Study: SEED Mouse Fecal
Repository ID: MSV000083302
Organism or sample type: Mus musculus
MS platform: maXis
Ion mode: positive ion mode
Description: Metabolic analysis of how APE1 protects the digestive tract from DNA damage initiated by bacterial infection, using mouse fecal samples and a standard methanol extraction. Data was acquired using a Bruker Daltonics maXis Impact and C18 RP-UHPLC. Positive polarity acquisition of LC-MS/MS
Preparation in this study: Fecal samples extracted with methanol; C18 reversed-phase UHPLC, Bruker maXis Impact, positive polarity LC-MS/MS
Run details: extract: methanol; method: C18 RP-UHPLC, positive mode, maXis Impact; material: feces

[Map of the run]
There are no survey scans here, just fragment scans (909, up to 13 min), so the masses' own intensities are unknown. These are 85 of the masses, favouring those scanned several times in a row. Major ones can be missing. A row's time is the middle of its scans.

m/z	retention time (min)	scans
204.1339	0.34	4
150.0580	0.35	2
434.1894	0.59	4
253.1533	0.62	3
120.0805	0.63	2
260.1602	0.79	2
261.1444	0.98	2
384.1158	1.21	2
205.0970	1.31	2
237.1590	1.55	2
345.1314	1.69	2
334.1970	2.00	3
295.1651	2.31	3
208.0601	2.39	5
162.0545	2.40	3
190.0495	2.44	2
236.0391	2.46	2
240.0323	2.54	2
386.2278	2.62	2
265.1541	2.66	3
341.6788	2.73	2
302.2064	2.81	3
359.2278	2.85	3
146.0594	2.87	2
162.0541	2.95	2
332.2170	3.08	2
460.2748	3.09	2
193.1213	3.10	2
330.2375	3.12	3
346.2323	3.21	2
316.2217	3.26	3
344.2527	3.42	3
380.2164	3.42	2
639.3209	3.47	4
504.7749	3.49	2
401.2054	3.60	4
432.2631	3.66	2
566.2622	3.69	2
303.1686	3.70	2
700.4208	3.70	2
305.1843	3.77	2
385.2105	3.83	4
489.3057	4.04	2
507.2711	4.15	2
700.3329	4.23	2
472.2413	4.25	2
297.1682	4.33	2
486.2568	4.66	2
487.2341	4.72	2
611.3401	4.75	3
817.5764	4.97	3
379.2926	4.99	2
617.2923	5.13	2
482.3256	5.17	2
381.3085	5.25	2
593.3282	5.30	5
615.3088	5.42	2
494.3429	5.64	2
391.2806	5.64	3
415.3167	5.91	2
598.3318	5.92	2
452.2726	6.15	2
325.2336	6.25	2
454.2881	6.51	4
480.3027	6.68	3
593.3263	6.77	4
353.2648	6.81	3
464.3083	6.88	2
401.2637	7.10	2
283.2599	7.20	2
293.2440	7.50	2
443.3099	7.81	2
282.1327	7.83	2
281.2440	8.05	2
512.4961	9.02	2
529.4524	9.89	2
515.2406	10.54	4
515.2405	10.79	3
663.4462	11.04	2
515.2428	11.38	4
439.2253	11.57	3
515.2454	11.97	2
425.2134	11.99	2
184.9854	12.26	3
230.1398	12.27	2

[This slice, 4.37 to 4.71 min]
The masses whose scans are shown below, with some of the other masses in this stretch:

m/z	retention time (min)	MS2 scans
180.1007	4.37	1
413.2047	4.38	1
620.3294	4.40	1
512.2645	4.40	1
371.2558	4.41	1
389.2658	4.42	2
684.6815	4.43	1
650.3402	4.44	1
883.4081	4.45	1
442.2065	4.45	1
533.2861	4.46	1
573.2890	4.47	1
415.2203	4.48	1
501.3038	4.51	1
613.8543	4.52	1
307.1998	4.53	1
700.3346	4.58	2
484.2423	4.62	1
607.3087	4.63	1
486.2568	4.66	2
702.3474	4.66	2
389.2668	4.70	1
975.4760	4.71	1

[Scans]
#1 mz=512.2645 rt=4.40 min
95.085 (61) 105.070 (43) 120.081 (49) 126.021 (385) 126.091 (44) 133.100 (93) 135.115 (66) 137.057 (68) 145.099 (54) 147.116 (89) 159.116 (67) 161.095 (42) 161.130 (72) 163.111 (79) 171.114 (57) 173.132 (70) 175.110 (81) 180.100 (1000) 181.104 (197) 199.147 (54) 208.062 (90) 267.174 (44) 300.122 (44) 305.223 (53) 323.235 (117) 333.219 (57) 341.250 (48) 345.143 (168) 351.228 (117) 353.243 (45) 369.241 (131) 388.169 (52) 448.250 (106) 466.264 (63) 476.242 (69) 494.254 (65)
Best ion formula, uncertain: C26H42NO7S+. Likely class: Steroids and steroid derivatives.
Fragment ions:
  494.254 C26H40NO6S+
  476.242 C26H38NO5S+
  466.264 C25H40NO5S+
  448.250 C25H38NO4S+
  353.243 C24H33O2+
  351.228 C24H31O2+
  341.250 C20H37O2S+
  305.223 C23H29+
  208.062 C7H14NO4S+
  199.147 C15H19+
  180.100 C10H14NO2+
  175.110 C12H15O+
  173.132 C13H17+
  171.114 C13H15+
  163.111 C11H15O+
  161.130 C12H17+
  161.095 C11H13O+
  159.116 C12H15+
  147.116 C11H15+
  145.099 C11H13+
  137.057 C8H9O2+
  135.115 C10H15+
  133.100 C10H13+
  126.091 C7H12NO+
  126.021 C2H8NO3S+
  120.081 C8H10N+
  105.070 C8H9+
  95.085 C7H11+

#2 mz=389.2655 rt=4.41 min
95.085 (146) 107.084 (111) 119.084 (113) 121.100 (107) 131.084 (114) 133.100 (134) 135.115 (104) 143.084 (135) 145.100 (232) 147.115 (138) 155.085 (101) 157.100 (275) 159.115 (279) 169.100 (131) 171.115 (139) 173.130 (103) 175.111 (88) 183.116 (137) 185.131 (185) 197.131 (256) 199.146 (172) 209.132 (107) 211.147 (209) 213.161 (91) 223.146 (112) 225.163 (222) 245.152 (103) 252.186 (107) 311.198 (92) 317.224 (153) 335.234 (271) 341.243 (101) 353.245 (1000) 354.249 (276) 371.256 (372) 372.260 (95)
[M+H-2H2O]+ of 3alpha,6beta,7beta,12alpha-Tetrahydroxy-5beta-cholan-24-oic Acid (C24H40O6); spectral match. CC(CCC(=O)O)C1CCC2C3C(O)C(O)C4CC(O)CCC4(C)C3CC(O)C12C.
Fragment ions:
  371.256 C24H35O3+
  353.245 C24H33O2+
  335.234 C24H31O+
  317.224 C24H29+
  245.152 C16H21O2+
  225.163 C17H21+
  213.161 C16H21+
  211.147 C16H19+
  209.132 C16H17+
  199.146 C15H19+
  197.131 C15H17+
  185.131 C14H17+
  183.116 C14H15+
  175.111 C12H15O+
  173.130 C13H17+
  171.115 C13H15+
  169.100 C13H13+
  159.115 C12H15+
  157.100 C12H13+
  155.085 C12H11+
  147.115 C11H15+
  145.100 C11H13+
  143.084 C11H11+
  135.115 C10H15+
  133.100 C10H13+
  131.084 C10H11+
  119.084 C9H11+
  107.084 C8H11+
  95.085 C7H11+

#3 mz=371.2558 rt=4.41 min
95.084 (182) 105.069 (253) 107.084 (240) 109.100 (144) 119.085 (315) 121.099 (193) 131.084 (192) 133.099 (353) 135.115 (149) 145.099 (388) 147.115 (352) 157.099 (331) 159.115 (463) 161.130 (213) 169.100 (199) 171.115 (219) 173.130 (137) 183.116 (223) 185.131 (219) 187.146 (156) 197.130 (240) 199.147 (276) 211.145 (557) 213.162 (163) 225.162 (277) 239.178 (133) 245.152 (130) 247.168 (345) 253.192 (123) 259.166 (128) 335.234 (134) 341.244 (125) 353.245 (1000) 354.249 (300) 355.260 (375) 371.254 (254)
Composition C24H35O3+; not identified further. Likely class: Steroids and steroid derivatives.
Fragment ions:
  371.254 C24H35O3+ (precursor)
  353.245 C24H33O2+
  341.244 C23H33O2+
  335.234 C24H31O+
  259.166 C17H23O2+
  253.192 C19H25+
  247.168 C16H23O2+
  245.152 C16H21O2+
  239.178 C18H23+
  225.162 C17H21+
  213.162 C16H21+
  211.145 C16H19+
  199.147 C15H19+
  197.130 C15H17+
  187.146 C14H19+
  185.131 C14H17+
  183.116 C14H15+
  173.130 C13H17+
  171.115 C13H15+
  169.100 C13H13+
  161.130 C12H17+
  159.115 C12H15+
  157.099 C12H13+
  147.115 C11H15+
  145.099 C11H13+
  135.115 C10H15+
  133.099 C10H13+
  131.084 C10H11+
  121.099 C9H13+
  119.085 C9H11+
  109.100 C8H13+
  107.084 C8H11+
  105.069 C8H9+
  95.084 C7H11+

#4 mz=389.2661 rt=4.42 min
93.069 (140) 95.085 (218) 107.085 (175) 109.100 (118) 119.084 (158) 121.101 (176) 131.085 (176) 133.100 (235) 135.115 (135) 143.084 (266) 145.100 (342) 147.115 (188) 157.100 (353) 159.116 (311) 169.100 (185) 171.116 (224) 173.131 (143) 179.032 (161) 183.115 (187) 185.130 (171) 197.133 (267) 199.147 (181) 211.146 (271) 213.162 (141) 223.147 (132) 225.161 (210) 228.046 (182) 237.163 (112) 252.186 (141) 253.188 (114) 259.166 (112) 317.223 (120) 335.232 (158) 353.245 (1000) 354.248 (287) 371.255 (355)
Composition C24H37O4+; not identified further.
Fragment ions:
  371.255 C24H35O3+
  353.245 C24H33O2+
  335.232 C24H31O+
  317.223 C24H29+
  259.166 C17H23O2+
  225.161 C17H21+
  213.162 C16H21+
  211.146 C16H19+
  199.147 C15H19+
  197.133 C15H17+
  185.130 C14H17+
  183.115 C14H15+
  179.032 C9H7O4+
  173.131 C13H17+
  171.116 C13H15+
  169.100 C13H13+
  159.116 C12H15+
  157.100 C12H13+
  147.115 C11H15+
  145.100 C11H13+
  143.084 C11H11+
  135.115 C10H15+
  133.100 C10H13+
  131.085 C10H11+
  121.101 C9H13+
  119.084 C9H11+
  109.100 C8H13+
  107.085 C8H11+
  95.085 C7H11+
  93.069 C7H9+

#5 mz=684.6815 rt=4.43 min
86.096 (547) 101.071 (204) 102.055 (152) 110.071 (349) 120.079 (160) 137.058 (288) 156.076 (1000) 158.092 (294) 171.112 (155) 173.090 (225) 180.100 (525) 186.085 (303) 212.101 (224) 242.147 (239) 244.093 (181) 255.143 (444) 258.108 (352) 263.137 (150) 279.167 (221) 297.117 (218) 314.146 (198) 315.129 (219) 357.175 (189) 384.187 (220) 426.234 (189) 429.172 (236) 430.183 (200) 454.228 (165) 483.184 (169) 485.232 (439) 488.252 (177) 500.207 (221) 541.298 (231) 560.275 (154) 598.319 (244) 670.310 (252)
Low-mass fragments fit 102.055 C4H8NO2+, 101.071 C4H9N2O+, 86.096 C5H12N+. Candidate ion formulas, none certain: C43H90NO4+ 0.19. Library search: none.

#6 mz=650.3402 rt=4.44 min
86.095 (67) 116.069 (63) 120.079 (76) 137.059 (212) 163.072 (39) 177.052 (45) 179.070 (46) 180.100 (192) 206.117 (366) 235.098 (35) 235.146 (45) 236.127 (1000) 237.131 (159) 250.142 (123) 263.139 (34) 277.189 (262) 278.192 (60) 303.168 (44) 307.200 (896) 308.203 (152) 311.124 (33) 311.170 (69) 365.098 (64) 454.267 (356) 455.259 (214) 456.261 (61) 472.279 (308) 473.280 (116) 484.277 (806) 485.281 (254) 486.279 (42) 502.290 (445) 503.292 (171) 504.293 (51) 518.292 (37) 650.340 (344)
Low-mass fragments fit 116.069 C5H10NO2+, 86.095 C5H12N+. No formula scored well. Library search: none.

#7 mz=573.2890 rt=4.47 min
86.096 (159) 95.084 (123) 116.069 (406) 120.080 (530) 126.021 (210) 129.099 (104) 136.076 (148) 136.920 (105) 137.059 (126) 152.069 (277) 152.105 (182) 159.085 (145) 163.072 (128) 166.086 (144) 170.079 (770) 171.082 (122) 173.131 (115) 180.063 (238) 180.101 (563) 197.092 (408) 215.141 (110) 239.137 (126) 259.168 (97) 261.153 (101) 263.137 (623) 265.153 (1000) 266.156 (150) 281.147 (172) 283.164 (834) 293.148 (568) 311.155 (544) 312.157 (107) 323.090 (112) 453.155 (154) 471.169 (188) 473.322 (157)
Low-mass fragments fit 116.069 C5H10NO2+, 86.096 C5H12N+. No formula scored well. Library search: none.

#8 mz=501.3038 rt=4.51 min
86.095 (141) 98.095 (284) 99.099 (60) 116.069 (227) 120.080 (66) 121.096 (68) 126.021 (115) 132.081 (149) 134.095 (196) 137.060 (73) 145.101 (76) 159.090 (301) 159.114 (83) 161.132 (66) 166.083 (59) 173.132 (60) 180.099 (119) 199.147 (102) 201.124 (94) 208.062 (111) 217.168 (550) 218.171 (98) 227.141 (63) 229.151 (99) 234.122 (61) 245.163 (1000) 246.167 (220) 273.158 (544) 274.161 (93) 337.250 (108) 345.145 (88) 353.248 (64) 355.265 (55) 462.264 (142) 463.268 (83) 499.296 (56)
Low-mass fragments fit 116.069 C5H10NO2+, 98.095 C6H12N+, 86.095 C5H12N+. No formula scored well. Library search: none.

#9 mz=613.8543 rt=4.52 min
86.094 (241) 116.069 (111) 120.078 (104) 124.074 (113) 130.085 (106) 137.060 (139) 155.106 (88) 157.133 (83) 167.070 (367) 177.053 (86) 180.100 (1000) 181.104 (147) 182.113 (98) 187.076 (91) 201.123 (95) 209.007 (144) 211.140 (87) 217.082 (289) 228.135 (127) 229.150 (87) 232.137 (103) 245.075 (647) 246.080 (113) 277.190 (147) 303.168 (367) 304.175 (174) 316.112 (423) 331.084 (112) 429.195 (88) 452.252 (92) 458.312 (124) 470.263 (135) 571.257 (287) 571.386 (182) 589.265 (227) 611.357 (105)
Low-mass fragments fit 116.069 C5H10NO2+, 86.094 C5H12N+. No formula scored well. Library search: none.

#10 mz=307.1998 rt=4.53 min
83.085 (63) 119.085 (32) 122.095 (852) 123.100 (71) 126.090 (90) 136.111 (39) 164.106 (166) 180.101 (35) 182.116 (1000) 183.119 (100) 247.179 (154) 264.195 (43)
Best ion formula, uncertain: C17H27N2O3+.
Fragment ions:
  264.195 C16H26NO2+
  247.179 C15H23N2O+
  182.116 C10H16NO2+
  164.106 C10H14NO+
  126.090 C7H12NO+
  122.095 C8H12N+
  83.085 C6H11+

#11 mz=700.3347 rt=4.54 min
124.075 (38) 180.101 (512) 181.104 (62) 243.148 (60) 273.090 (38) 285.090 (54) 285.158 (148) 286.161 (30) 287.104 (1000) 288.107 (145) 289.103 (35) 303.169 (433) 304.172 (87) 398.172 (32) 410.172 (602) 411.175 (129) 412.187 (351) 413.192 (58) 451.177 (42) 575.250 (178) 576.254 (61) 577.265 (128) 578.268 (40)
Best ion formula, uncertain: C35H50N5O8S+.
Fragment ions:
  243.148 C15H19N2O+
  180.101 C10H14NO2+

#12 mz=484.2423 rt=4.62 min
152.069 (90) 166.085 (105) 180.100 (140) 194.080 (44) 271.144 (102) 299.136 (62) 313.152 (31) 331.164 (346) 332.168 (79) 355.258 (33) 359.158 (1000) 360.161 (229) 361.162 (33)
Best ion formula, uncertain: C26H34N3O6+.
Fragment ions:
  299.136 C17H19N2O3+
  194.080 C10H12NO3+
  180.100 C10H14NO2+
  166.085 C9H12NO2+
  152.069 C8H10NO2+

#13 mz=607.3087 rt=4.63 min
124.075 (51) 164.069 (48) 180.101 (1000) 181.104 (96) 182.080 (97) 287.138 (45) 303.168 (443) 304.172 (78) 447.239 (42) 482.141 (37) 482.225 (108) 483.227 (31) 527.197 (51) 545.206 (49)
Likely formula C33H42N4O7 ([M+H]+, ion C33H43N4O7+).
Fragment ions:
  303.168 C17H23N2O3+
  287.138 C16H19N2O3+
  182.080 C9H12NO3+
  180.101 C10H14NO2+
  164.069 C9H10NO2+
  124.075 C7H10NO+

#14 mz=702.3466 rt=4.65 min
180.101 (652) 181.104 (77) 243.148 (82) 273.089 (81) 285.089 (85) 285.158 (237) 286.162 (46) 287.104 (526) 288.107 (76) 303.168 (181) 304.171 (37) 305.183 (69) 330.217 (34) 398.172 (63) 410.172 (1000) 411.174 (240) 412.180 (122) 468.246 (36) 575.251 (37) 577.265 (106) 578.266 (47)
Candidate ion formulas, none certain: C37H52NO12+ 0.15. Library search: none.

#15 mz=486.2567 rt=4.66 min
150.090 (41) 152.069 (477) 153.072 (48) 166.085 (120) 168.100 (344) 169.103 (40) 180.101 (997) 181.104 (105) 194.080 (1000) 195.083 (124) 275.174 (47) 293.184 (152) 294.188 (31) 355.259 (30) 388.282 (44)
Likely formula C26H35N3O6 ([M+H]+, ion C26H36N3O6+).
Chance of each structure for C26H35N3O6 [M+H]+:
  CCC1C(=O)NC(Cc2[nH]c(Cc3[nH]c(C=O)c(C)c3CCC(=O)O)c(CCC(=O)O)c2C)C1C (in silico) 0.12
  none of these 0.88
Fragment ions:
  293.184 C16H25N2O3+
  275.174 C16H23N2O2+
  194.080 C10H12NO3+
  180.101 C10H14NO2+
  168.100 C9H14NO2+
  166.085 C9H12NO2+
  152.069 C8H10NO2+
  150.090 C9H12NO+

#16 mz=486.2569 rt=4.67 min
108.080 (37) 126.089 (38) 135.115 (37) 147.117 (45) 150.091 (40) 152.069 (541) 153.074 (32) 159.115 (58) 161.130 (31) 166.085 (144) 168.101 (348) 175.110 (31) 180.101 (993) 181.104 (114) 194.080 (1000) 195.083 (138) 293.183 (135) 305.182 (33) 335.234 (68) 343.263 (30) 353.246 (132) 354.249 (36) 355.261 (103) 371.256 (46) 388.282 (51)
Likely formula C26H35N3O6 ([M+H]+, ion C26H36N3O6+).
Chance of each structure for C26H35N3O6 [M+H]+:
  CCC1C(=O)NC(Cc2[nH]c(Cc3[nH]c(C=O)c(C)c3CCC(=O)O)c(CCC(=O)O)c2C)C1C (in silico) 0.12
  none of these 0.88
Fragment ions:
  371.256 C24H35O3+
  355.261 C24H35O2+
  353.246 C24H33O2+
  293.183 C16H25N2O3+
  194.080 C10H12NO3+
  180.101 C10H14NO2+
  168.101 C9H14NO2+
  166.085 C9H12NO2+
  159.115 C12H15+
  152.069 C8H10NO2+
  147.117 C11H15+

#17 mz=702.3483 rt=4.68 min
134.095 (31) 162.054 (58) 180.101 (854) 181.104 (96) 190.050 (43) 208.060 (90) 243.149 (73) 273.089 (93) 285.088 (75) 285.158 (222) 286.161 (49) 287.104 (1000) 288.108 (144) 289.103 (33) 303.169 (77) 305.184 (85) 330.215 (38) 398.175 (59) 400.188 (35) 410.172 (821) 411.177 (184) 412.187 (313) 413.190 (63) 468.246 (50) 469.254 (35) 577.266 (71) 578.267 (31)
Candidate ion formulas, none certain: C37H52NO12+ 0.12. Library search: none.

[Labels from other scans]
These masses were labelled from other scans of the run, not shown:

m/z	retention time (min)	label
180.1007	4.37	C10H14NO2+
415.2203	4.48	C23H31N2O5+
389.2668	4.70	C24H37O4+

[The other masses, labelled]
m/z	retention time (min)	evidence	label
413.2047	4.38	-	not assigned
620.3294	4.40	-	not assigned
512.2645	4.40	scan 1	tentatively C26H42NO7S+
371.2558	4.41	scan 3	C24H35O3+
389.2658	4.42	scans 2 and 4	putatively 3alpha,6beta,7beta,12alpha-Tetrahydroxy-5beta-cholan-24-oic Acid, C24H40O6 [M+H-2H2O]+
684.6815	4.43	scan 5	not assigned
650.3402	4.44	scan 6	not assigned
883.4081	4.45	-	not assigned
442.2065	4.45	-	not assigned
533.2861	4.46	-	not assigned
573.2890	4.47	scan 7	not assigned
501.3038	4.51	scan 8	not assigned
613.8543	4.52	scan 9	not assigned
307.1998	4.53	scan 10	tentatively C17H27N2O3+
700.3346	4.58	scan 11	tentatively C35H50N5O8S+
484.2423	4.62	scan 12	tentatively C26H34N3O6+
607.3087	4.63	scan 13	probably C33H42N4O7 [M+H]+
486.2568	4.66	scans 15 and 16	probably C26H35N3O6 [M+H]+
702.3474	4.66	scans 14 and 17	not assigned
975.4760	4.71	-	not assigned